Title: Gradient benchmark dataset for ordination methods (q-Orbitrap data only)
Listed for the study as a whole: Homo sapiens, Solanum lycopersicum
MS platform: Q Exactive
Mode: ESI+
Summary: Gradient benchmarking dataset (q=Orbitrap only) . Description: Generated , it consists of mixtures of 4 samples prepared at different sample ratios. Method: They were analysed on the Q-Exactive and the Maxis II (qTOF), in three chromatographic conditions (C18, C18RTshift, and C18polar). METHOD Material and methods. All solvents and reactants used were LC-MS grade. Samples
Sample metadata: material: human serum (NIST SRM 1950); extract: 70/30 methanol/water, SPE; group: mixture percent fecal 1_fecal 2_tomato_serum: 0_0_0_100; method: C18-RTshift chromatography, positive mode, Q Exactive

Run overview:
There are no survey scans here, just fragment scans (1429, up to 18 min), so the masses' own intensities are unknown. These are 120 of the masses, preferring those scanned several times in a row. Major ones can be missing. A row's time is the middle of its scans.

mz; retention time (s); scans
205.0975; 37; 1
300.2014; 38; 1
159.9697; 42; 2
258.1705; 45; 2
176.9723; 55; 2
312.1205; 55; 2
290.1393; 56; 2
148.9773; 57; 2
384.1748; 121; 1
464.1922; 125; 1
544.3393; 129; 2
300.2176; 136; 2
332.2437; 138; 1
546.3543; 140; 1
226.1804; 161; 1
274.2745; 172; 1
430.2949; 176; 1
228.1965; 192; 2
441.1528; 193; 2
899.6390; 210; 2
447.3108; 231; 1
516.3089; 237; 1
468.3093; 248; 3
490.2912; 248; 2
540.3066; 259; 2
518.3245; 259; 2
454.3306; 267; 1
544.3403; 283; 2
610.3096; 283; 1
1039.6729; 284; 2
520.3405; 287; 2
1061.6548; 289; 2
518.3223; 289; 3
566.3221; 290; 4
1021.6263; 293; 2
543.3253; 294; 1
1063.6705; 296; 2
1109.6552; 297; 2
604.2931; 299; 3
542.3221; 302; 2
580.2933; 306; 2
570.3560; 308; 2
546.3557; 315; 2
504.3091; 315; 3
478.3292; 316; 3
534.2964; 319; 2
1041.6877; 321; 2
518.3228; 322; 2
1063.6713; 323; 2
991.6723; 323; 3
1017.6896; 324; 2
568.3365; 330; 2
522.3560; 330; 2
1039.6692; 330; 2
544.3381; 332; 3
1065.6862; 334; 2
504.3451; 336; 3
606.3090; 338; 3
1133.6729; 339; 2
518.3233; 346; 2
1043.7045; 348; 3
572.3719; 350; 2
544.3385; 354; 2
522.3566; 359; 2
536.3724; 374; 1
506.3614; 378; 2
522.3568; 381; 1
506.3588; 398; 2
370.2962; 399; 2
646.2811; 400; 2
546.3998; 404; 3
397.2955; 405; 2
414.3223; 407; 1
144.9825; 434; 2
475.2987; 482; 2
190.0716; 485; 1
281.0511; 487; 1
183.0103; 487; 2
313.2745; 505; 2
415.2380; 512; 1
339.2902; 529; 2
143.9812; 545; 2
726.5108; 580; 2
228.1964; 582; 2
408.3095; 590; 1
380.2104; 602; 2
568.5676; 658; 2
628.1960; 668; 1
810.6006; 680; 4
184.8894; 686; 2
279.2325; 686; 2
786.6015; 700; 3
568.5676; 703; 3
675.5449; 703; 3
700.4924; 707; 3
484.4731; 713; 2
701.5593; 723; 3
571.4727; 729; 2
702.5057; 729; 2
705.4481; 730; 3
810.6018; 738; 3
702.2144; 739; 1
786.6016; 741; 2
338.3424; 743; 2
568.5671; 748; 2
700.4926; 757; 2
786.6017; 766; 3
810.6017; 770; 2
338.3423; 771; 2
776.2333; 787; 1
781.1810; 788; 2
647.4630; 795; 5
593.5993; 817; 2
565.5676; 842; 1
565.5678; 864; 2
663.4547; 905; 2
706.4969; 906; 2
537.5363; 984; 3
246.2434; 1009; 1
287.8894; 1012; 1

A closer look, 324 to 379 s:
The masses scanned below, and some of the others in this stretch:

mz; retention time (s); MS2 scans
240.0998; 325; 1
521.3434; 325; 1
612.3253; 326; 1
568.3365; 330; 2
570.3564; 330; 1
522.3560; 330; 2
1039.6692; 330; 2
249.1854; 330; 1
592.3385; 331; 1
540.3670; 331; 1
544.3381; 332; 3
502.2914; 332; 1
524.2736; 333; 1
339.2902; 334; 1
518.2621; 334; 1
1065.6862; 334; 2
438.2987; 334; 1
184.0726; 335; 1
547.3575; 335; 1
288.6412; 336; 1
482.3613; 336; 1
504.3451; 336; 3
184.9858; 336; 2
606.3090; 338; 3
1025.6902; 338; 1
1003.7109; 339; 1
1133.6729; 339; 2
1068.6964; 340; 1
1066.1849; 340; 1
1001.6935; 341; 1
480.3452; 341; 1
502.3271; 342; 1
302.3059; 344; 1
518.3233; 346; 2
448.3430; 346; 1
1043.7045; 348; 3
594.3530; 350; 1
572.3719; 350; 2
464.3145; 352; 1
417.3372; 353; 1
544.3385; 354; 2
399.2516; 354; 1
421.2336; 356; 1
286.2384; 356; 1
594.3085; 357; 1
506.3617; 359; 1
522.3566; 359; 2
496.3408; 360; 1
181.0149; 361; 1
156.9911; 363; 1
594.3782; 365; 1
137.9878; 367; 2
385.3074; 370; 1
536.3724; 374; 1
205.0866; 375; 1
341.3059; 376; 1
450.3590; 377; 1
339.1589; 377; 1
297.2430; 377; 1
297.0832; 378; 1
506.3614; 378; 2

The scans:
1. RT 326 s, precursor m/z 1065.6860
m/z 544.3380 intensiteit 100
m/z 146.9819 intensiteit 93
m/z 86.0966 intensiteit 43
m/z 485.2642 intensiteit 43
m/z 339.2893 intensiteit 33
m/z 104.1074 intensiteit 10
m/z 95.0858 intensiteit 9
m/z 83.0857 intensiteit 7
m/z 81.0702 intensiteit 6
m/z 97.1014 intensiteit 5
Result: The ion is C52H104N2NaO14P2+. Confidence 0.96. Likely class: Glycerophospholipids.
Peak assignments:
- 81.0702: C6H9+
- 83.0857: C6H11+
- 86.0966: C5H12N+
- 95.0858: C7H11+
- 97.1014: C7H13+
- 104.1074: C5H14NO+
- 146.9819: C2H5NaO4P+

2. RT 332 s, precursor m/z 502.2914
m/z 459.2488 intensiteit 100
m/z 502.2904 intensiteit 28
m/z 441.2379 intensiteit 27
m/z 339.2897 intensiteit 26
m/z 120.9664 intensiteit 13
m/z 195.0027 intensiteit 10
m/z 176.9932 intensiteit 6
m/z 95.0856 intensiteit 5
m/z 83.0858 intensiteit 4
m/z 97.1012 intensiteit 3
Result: C23H46NO7P, seen as [M+Na]+: LPE 18:1. Double-bond position and branching are not determined.
Peak assignments:
- 176.9932: C3H7NaO5P+
- 195.0027: C3H9NaO6P+
- 339.2897: C21H39O3+
- 441.2379: C21H39NaO6P+
- 459.2488: C21H41NaO7P+
- 502.2904: precursor

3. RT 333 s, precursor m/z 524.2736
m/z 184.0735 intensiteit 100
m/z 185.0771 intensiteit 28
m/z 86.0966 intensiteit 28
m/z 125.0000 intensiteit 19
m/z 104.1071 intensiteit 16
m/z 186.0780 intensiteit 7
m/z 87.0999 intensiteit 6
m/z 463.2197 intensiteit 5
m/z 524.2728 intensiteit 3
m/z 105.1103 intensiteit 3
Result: Comes out with scan 2, and together they fit one molecule, C23H46NO7P, as [M+Na]+ there and [M+2Na-H]+ here. Without that clue: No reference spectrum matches. Formula candidates: C27H39N3NaO6+, score 0.11. Fragments with one fitting formula: 104.1071 C5H14NO+, 86.0966 C5H12N+. Possible markers: 104.1071 (choline).

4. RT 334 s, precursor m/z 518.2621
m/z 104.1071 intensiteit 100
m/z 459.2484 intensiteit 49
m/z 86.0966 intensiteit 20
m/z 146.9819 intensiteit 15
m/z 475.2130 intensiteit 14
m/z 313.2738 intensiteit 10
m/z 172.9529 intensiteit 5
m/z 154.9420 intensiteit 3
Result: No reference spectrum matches. No confident formula. Fragments with one fitting formula: 104.1071 C5H14NO+, 86.0966 C5H12N+. Possible markers: 104.1071 (choline), 86.0966 (leucine or isoleucine immonium).

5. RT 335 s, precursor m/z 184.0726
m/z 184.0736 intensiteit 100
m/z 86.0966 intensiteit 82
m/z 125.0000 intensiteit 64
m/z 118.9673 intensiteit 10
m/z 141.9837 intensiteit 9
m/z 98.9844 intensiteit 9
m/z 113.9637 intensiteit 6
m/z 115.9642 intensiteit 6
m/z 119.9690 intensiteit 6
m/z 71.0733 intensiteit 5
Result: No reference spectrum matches. No confident formula. Mass differences fit C3H9N to 125.0000, H3PO4 to 86.0966. Fragments with one fitting formula: 86.0966 C5H12N+.

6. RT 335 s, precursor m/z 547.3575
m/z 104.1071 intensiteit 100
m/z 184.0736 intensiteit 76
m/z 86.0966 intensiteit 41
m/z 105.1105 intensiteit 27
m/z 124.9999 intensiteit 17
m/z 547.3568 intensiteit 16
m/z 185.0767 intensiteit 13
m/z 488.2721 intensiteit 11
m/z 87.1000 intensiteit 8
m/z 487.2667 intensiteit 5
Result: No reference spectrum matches. No confident formula. Fragments with one fitting formula: 104.1071 C5H14NO+, 86.0966 C5H12N+. Possible markers: 104.1071 (choline).

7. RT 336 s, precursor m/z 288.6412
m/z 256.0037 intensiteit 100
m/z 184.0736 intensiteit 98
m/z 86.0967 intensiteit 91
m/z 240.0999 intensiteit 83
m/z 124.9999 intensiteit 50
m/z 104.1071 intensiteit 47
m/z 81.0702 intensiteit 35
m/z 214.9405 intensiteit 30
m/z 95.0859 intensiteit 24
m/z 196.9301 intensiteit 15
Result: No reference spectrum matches. No confident formula. Fragments with one fitting formula: 86.0967 C5H12N+, 81.0702 C6H9+.

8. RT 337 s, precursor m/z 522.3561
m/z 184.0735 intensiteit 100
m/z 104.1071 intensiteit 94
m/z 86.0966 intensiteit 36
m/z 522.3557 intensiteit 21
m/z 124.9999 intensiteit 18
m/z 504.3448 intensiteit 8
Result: Fragments are those of a lysophosphatidylcholine. Mass fits LPC 18:1, C26H52NO7P, as [M+H]+.
Peak assignments:
- 86.0966: C5H12N+
- 104.1071: C5H14NO+
- 124.9999: C2H6O4P+
- 184.0735: C5H15NO4P+
- 504.3448: C26H51NO6P+
- 522.3557: precursor

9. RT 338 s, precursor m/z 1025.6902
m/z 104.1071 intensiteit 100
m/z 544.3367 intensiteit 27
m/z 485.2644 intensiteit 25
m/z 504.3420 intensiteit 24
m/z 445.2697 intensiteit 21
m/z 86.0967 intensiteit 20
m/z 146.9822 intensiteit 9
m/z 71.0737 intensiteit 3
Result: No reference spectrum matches. No confident formula. Fragments with one fitting formula: 104.1071 C5H14NO+, 86.0967 C5H12N+. Possible markers: 104.1071 (choline), 86.0967 (leucine or isoleucine immonium).

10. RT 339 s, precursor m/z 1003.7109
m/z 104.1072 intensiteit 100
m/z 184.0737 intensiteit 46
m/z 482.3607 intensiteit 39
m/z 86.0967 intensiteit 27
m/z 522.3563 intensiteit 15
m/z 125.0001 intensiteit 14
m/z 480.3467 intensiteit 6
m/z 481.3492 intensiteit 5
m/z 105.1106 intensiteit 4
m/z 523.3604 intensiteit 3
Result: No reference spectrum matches. No confident formula. Fragments with one fitting formula: 104.1072 C5H14NO+, 86.0967 C5H12N+. Possible markers: 104.1072 (choline).

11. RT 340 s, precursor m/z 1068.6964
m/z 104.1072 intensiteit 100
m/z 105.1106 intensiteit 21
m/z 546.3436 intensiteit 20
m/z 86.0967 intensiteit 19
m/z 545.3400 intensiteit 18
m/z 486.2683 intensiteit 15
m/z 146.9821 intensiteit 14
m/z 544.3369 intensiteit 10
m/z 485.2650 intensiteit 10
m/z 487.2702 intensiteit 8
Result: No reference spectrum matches. No confident formula. Fragments with one fitting formula: 104.1072 C5H14NO+, 86.0967 C5H12N+. Possible markers: 104.1072 (choline).

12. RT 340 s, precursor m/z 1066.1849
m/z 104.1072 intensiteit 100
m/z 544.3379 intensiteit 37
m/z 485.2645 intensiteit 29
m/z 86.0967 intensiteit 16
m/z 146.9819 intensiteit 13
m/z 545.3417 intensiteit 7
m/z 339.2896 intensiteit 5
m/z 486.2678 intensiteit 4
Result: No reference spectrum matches. No confident formula. Fragments with one fitting formula: 104.1072 C5H14NO+, 86.0967 C5H12N+. Possible markers: 104.1072 (choline), 86.0967 (leucine or isoleucine immonium).

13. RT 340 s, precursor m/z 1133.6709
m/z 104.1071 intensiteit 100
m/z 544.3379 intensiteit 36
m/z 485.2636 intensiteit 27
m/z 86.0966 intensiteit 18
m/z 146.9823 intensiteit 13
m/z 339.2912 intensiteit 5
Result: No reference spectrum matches. No confident formula. Fragments with one fitting formula: 104.1071 C5H14NO+, 86.0966 C5H12N+. Possible markers: 104.1071 (choline), 86.0966 (leucine or isoleucine immonium).

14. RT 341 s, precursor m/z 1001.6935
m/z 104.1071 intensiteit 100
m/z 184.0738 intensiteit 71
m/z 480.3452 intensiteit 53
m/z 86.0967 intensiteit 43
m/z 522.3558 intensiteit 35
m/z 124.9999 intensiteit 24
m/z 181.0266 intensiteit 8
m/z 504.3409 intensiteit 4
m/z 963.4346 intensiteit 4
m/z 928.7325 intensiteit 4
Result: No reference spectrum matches. No confident formula. Fragments with one fitting formula: 104.1071 C5H14NO+, 86.0967 C5H12N+. Possible markers: 104.1071 (choline).

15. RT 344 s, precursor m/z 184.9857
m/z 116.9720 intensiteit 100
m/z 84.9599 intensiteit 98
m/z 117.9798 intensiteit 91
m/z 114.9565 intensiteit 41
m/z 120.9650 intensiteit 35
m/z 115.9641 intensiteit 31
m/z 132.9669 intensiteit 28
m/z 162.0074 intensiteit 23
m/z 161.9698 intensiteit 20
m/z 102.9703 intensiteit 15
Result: Likely inorganic or metal-containing ion. Confidence 0.80.

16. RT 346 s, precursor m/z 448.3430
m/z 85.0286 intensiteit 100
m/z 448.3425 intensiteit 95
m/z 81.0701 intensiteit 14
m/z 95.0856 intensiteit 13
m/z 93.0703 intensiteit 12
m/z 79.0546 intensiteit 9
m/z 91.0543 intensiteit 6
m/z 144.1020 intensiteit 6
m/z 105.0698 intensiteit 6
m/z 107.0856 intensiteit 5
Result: C27H45NO4, [M+H]+: CAR 20:4 or an isomer (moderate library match).
Peak assignments:
- 79.0546: C6H7+
- 81.0701: C6H9+
- 85.0286: C4H5O2+
- 91.0543: C7H7+
- 93.0703: C7H9+
- 95.0856: C7H11+
- 105.0698: C8H9+
- 107.0856: C8H11+
- 144.1020: C7H14NO2+
- 448.3425: precursor

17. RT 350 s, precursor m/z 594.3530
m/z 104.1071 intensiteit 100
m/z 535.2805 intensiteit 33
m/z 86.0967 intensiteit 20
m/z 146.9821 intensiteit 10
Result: C30H54NNaO7P+; most likely C30H54NO7P as [M+Na]+. No structure assigned. Confidence 0.98.
Peak assignments:
- 86.0967: C5H12N+
- 104.1071: C5H14NO+
- 146.9821: C2H5NaO4P+
- 535.2805: C27H45NaO7P+

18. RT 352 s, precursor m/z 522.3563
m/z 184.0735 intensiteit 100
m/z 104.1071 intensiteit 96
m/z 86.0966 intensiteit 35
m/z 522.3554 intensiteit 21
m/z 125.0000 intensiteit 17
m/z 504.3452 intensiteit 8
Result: LPC 18:1, C26H52NO7P, [M+H]+; lysophosphatidylcholine by its class-specific fragments.
Peak assignments:
- 86.0966: C5H12N+
- 104.1071: C5H14NO+
- 125.0000: C2H6O4P+
- 184.0735: C5H15NO4P+
- 504.3452: C26H51NO6P+
- 522.3554: precursor

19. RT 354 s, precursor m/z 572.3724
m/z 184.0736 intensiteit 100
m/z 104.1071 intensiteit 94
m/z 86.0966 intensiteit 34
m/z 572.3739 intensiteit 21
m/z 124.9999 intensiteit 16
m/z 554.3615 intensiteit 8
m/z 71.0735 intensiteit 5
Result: Comes out with scan 17, and the two masses fit one molecule, C30H54NO7P, as [M+Na]+ there and [M+H]+ here. LPC 22:4, C30H54NO7P, [M+H]+; lysophosphatidylcholine by its class-specific fragments.
Peak assignments:
- 86.0966: C5H12N+
- 104.1071: C5H14NO+
- 124.9999: C2H6O4P+
- 184.0736: C5H15NO4P+
- 554.3615: C30H53NO6P+
- 572.3739: precursor

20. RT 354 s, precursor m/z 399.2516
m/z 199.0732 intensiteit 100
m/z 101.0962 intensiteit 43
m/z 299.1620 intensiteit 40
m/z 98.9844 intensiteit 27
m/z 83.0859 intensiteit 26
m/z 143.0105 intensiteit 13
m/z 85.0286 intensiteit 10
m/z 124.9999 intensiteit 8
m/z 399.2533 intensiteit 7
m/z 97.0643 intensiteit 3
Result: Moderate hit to Tri(butoxyethyl)phosphate, CCCCOCCOP(=O)(OCCOCCCC)OCCOCCCC; C18H39O7P as [M+H]+. The formula is firmer than the structure.
Peak assignments:
- 83.0859: C6H11+
- 98.9844: H4O4P+
- 101.0962: C6H13O+
- 124.9999: C2H6O4P+
- 143.0105: C2H8O5P+
- 199.0732: C6H16O5P+
- 299.1620: C12H28O6P+
- 399.2533: precursor

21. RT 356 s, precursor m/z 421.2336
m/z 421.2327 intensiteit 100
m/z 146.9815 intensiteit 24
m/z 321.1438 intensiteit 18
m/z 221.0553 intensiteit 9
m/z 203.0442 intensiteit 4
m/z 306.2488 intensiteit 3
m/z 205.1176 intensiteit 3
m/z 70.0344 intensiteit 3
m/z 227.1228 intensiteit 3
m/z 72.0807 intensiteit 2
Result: Elutes with scan 20, and together they fit one molecule, C18H39O7P, as [M+H]+ there and [M+Na]+ here. That would make the ion C18H39NaO7P+.
Peak assignments:
- 146.9815: C2H5NaO4P+
- 203.0442: C6H13NaO4P+
- 221.0553: C6H15NaO5P+
- 321.1438: C12H27NaO6P+
- 421.2327: precursor

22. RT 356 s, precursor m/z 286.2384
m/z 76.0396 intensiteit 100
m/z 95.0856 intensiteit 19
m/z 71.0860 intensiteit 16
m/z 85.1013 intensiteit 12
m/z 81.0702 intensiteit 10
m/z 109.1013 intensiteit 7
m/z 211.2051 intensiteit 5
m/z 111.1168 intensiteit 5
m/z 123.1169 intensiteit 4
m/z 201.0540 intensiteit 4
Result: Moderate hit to Gly-C14:0, CCCCCCCCCCCCCC(=O)NCC(=O)O; C16H31NO3 as [M+H]+. The formula is firmer than the structure. Branching and double-bond position are not determined by this spectrum.
Peak assignments:
- 71.0860: C5H11+
- 76.0396: C2H6NO2+
- 81.0702: C6H9+
- 85.1013: C6H13+
- 95.0856: C7H11+
- 109.1013: C8H13+
- 111.1168: C8H15+
- 123.1169: C9H15+

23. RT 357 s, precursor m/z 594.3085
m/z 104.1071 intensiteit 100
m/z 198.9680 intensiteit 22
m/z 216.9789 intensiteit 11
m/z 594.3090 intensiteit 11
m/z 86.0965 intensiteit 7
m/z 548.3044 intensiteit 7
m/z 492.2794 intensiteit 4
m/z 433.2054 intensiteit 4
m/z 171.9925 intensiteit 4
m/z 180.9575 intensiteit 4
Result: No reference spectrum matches. No confident formula. Fragments with one fitting formula: 104.1071 C5H14NO+, 86.0965 C5H12N+. Possible markers: 104.1071 (choline).

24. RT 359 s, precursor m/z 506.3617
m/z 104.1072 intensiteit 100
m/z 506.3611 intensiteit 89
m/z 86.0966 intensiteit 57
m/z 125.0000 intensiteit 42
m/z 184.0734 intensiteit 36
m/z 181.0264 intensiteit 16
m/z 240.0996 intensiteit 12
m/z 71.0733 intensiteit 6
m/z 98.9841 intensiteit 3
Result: [M+H]+ of LPC O-18:2, C26H52NO6P. Confidence 0.93.
Peak assignments:
- 86.0966: C5H12N+
- 104.1072: C5H14NO+
- 125.0000: C2H6O4P+
- 181.0264: C5H10O5P+
- 184.0734: C5H15NO4P+
- 240.0996: C8H19NO5P+
- 506.3611: precursor

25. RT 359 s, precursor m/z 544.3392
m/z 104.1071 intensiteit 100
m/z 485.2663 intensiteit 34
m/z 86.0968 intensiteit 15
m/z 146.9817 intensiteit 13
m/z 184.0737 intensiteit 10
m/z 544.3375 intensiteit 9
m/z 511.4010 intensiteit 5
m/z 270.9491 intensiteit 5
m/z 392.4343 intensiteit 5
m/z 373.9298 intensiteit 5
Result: C26H52NNaO7P+; most likely C26H52NO7P as [M+Na]+. No structure assigned. Confidence 0.98. Likely class: Glycerophospholipids.
Peak assignments:
- 86.0968: C5H12N+
- 104.1071: C5H14NO+
- 146.9817: C2H5NaO4P+
- 485.2663: C23H43NaO7P+
- 544.3375: precursor

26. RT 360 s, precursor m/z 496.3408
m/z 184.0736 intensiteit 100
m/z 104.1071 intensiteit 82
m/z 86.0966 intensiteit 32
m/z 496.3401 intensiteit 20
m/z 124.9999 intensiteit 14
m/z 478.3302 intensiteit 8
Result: LPC 16:0, C24H50NO7P, [M+H]+; lysophosphatidylcholine by its class-specific fragments.
Peak assignments:
- 86.0966: C5H12N+
- 104.1071: C5H14NO+
- 124.9999: C2H6O4P+
- 184.0736: C5H15NO4P+
- 478.3302: C24H49NO6P+
- 496.3401: precursor

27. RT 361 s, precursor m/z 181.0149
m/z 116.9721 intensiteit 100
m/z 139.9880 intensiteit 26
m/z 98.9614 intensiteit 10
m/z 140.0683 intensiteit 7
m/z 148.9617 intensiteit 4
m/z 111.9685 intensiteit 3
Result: Likely inorganic or metal-containing ion. Confidence 0.80.

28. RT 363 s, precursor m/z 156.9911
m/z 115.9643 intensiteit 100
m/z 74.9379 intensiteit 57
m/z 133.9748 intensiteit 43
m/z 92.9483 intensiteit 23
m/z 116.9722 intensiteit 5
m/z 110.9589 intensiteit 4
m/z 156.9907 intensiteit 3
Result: Likely inorganic or metal-containing ion. Confidence 0.80.

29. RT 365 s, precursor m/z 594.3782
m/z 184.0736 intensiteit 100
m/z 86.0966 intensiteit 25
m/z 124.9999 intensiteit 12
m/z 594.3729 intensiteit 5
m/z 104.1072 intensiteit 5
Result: Probably PC 21:1;O, C29H57NO9P, as [M]+. Confidence 0.83.
Peak assignments:
- 86.0966: C5H12N+
- 104.1072: C5H14NO+
- 124.9999: C2H6O4P+
- 184.0736: C5H15NO4P+
- 594.3729: precursor

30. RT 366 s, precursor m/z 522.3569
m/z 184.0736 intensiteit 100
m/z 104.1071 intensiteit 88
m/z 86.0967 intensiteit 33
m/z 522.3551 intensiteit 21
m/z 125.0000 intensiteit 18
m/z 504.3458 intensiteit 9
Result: lysophosphatidylcholine; LPC 18:1; C26H52NO7P; [M+H]+.
Peak assignments:
- 86.0967: C5H12N+
- 104.1071: C5H14NO+
- 125.0000: C2H6O4P+
- 184.0736: C5H15NO4P+
- 504.3458: C26H51NO6P+
- 522.3551: precursor

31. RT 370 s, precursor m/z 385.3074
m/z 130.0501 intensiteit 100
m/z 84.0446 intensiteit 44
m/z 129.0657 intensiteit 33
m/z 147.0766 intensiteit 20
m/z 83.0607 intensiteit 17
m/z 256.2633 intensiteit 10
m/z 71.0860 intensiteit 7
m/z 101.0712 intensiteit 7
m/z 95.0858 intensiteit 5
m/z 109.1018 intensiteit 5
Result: [M+H]+, C21H40N2O4, CCCCCCCCCCCCCCCC(=O)NC(CCC(N)=O)C(=O)O, Gln-C16:0 [level 2] Chain, branch and double-bond positions are not determined.
Peak assignments:
- 83.0607: C4H7N2+
- 84.0446: C4H6NO+
- 95.0858: C7H11+
- 101.0712: C4H9N2O+
- 109.1018: C8H13+
- 129.0657: C5H9N2O2+
- 130.0501: C5H8NO3+
- 147.0766: C5H11N2O3+
- 256.2633: C16H34NO+

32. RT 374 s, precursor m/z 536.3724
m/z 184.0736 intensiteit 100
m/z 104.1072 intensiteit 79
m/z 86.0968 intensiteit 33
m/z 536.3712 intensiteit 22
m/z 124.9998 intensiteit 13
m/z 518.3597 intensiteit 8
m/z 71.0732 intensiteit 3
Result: Lipid: LPC 19:1 (C27H54NO7P, [M+H]+).
Peak assignments:
- 86.0968: C5H12N+
- 104.1072: C5H14NO+
- 124.9998: C2H6O4P+
- 184.0736: C5H15NO4P+
- 518.3597: C27H53NO6P+
- 536.3712: precursor

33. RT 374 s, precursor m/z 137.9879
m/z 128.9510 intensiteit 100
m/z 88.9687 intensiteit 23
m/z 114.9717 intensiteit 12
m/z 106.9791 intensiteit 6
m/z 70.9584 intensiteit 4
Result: Likely inorganic or metal-containing ion. Confidence 0.80.

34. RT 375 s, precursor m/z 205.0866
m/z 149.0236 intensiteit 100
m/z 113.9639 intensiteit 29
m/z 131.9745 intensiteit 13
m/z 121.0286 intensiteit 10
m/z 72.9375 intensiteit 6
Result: [M+H-H2O]+ of C12H14O4, probably Monobutyl phthalate, CCCCOC(=O)c1ccccc1C(=O)O. Confidence 0.73.
Peak assignments:
- 121.0286: C7H5O2+ (piece *c1ccccc1C(=O)O)
- 149.0236: C8H5O3+ (piece *C(=O)c1ccccc1C(=O)O)
Candidates for C12H14O4 [M+H-H2O]+, with the chance of each:
- Monobutyl phthalate, CCCCOC(=O)c1ccccc1C(=O)O, p=0.73
- something else, p=0.27

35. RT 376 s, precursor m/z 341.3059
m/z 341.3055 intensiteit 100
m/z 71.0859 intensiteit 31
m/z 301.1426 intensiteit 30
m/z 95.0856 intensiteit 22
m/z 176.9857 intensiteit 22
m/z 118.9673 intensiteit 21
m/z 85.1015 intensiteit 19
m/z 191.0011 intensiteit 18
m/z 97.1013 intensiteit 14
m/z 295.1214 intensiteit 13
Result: The ion is C21H41O3+.

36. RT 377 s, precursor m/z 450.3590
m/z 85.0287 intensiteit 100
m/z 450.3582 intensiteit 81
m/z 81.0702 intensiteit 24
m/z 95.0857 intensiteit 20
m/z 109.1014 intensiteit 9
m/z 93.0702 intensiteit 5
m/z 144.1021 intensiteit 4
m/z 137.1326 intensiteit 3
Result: The ion is C27H48NO4+. Confidence 1.00.
Peak assignments:
- 81.0702: C6H9+
- 85.0287: C4H5O2+
- 93.0702: C7H9+
- 95.0857: C7H11+
- 109.1014: C8H13+
- 450.3582: precursor

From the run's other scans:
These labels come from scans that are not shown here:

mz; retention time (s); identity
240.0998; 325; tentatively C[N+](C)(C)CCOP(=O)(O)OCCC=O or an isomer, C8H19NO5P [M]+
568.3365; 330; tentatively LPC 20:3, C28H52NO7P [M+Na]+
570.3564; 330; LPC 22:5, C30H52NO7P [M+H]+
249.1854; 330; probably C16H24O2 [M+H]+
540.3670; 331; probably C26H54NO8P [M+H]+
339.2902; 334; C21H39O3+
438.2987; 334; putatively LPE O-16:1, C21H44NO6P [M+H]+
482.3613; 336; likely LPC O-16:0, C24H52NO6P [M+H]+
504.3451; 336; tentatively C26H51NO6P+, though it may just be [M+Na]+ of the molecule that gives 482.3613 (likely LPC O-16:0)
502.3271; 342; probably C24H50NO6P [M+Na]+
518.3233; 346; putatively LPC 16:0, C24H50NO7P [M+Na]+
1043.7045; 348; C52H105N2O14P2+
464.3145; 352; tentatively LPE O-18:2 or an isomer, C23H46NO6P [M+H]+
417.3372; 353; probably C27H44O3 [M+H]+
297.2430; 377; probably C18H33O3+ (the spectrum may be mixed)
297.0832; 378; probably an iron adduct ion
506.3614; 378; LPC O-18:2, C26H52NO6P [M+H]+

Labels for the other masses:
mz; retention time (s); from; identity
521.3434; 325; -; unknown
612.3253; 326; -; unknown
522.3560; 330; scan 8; LPC 18:1, C26H52NO7P [M+H]+
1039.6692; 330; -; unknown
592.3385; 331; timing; probably [M+Na]+ of the molecule that gives 570.3564 (LPC 22:5)
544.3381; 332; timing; probably [M+Na]+ of the molecule that gives 522.3560 (LPC 18:1)
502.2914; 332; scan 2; putatively LPE 18:1, C23H46NO7P [M+Na]+
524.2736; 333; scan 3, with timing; probably [M+2Na-H]+ of the molecule that gives 502.2914 (putatively LPE 18:1)
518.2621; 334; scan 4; unknown
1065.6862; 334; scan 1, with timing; probably [2M+Na]+ of the molecule that gives 522.3560 (LPC 18:1)
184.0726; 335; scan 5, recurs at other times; unknown (perhaps background, or a peak's tail)
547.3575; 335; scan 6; unknown
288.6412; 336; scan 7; unknown
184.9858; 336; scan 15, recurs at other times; probably an inorganic or metal-containing ion (perhaps background, or a peak's tail)
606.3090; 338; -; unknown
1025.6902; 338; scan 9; unknown
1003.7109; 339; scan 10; unknown
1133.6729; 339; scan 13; unknown
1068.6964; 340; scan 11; unknown
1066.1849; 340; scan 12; unknown
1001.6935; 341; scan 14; unknown
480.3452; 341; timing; probably [M+H]+ of the molecule that gives 502.3271 (C24H50NO6P)
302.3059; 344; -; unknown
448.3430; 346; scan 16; tentatively CAR 20:4 or an isomer, C27H45NO4 [M+H]+
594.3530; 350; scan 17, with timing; probably [M+Na]+ of the molecule that gives 572.3719 (LPC 22:4)
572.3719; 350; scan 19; LPC 22:4, C30H54NO7P [M+H]+
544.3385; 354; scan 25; probably C26H52NO7P [M+Na]+
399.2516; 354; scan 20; tentatively Tri(butoxyethyl)phosphate or an isomer, C18H39O7P [M+H]+, usually a lab contaminant
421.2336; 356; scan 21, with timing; probably [M+Na]+ of the molecule that gives 399.2516 (tentatively Tri(butoxyethyl)phosphate or an isomer), usually a lab contaminant
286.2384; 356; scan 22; tentatively Gly-C14:0 or an isomer, C16H31NO3 [M+H]+
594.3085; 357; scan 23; unknown
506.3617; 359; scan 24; LPC O-18:2, C26H52NO6P [M+H]+
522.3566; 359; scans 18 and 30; LPC 18:1, C26H52NO7P [M+H]+
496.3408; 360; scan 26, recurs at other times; LPC 16:0, C24H50NO7P [M+H]+ (perhaps background, or a peak's tail)
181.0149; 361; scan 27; probably an inorganic or metal-containing ion
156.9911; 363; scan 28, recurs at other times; probably an inorganic or metal-containing ion (perhaps background, or a peak's tail)
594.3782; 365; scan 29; likely PC 21:1;O, C29H57NO9P [M]+
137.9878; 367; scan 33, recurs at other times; probably an inorganic or metal-containing ion (perhaps background, or a peak's tail)
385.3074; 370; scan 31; putatively Gln-C16:0 or an isomer, C21H40N2O4 [M+H]+
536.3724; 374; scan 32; LPC 19:1, C27H54NO7P [M+H]+
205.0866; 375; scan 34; likely Monobutyl phthalate, C12H14O4 [M+H-H2O]+, usually a lab contaminant
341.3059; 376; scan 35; probably C21H41O3+
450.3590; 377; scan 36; C27H48NO4+
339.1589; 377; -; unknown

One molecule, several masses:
- At 330 s, 2 masses probably come from one molecule, LPC 22:5 (C30H52NO7P): 570.3564 [M+H]+ and 592.3385 [M+Na]+.
- At 330 s, 3 masses probably come from one molecule, LPC 18:1 (C26H52NO7P): 522.3560 [M+H]+, 544.3381 [M+Na]+ and 1065.6862 [2M+Na]+.
- At 332 s, 2 masses probably come from one molecule, putatively LPE 18:1 (C23H46NO7P): 502.2914 [M+Na]+ and 524.2736 [M+2Na-H]+.
- At 342 s, 2 masses probably come from one molecule, C24H50NO6P: 502.3271 [M+Na]+ and 480.3452 [M+H]+.
- At 350 s, 2 masses probably come from one molecule, LPC 22:4 (C30H54NO7P): 572.3719 [M+H]+ and 594.3530 [M+Na]+.
- At 354 s, 2 masses probably come from one molecule, tentatively Tri(butoxyethyl)phosphate or an isomer (C18H39O7P), usually a lab contaminant: 399.2516 [M+H]+ and 421.2336 [M+Na]+.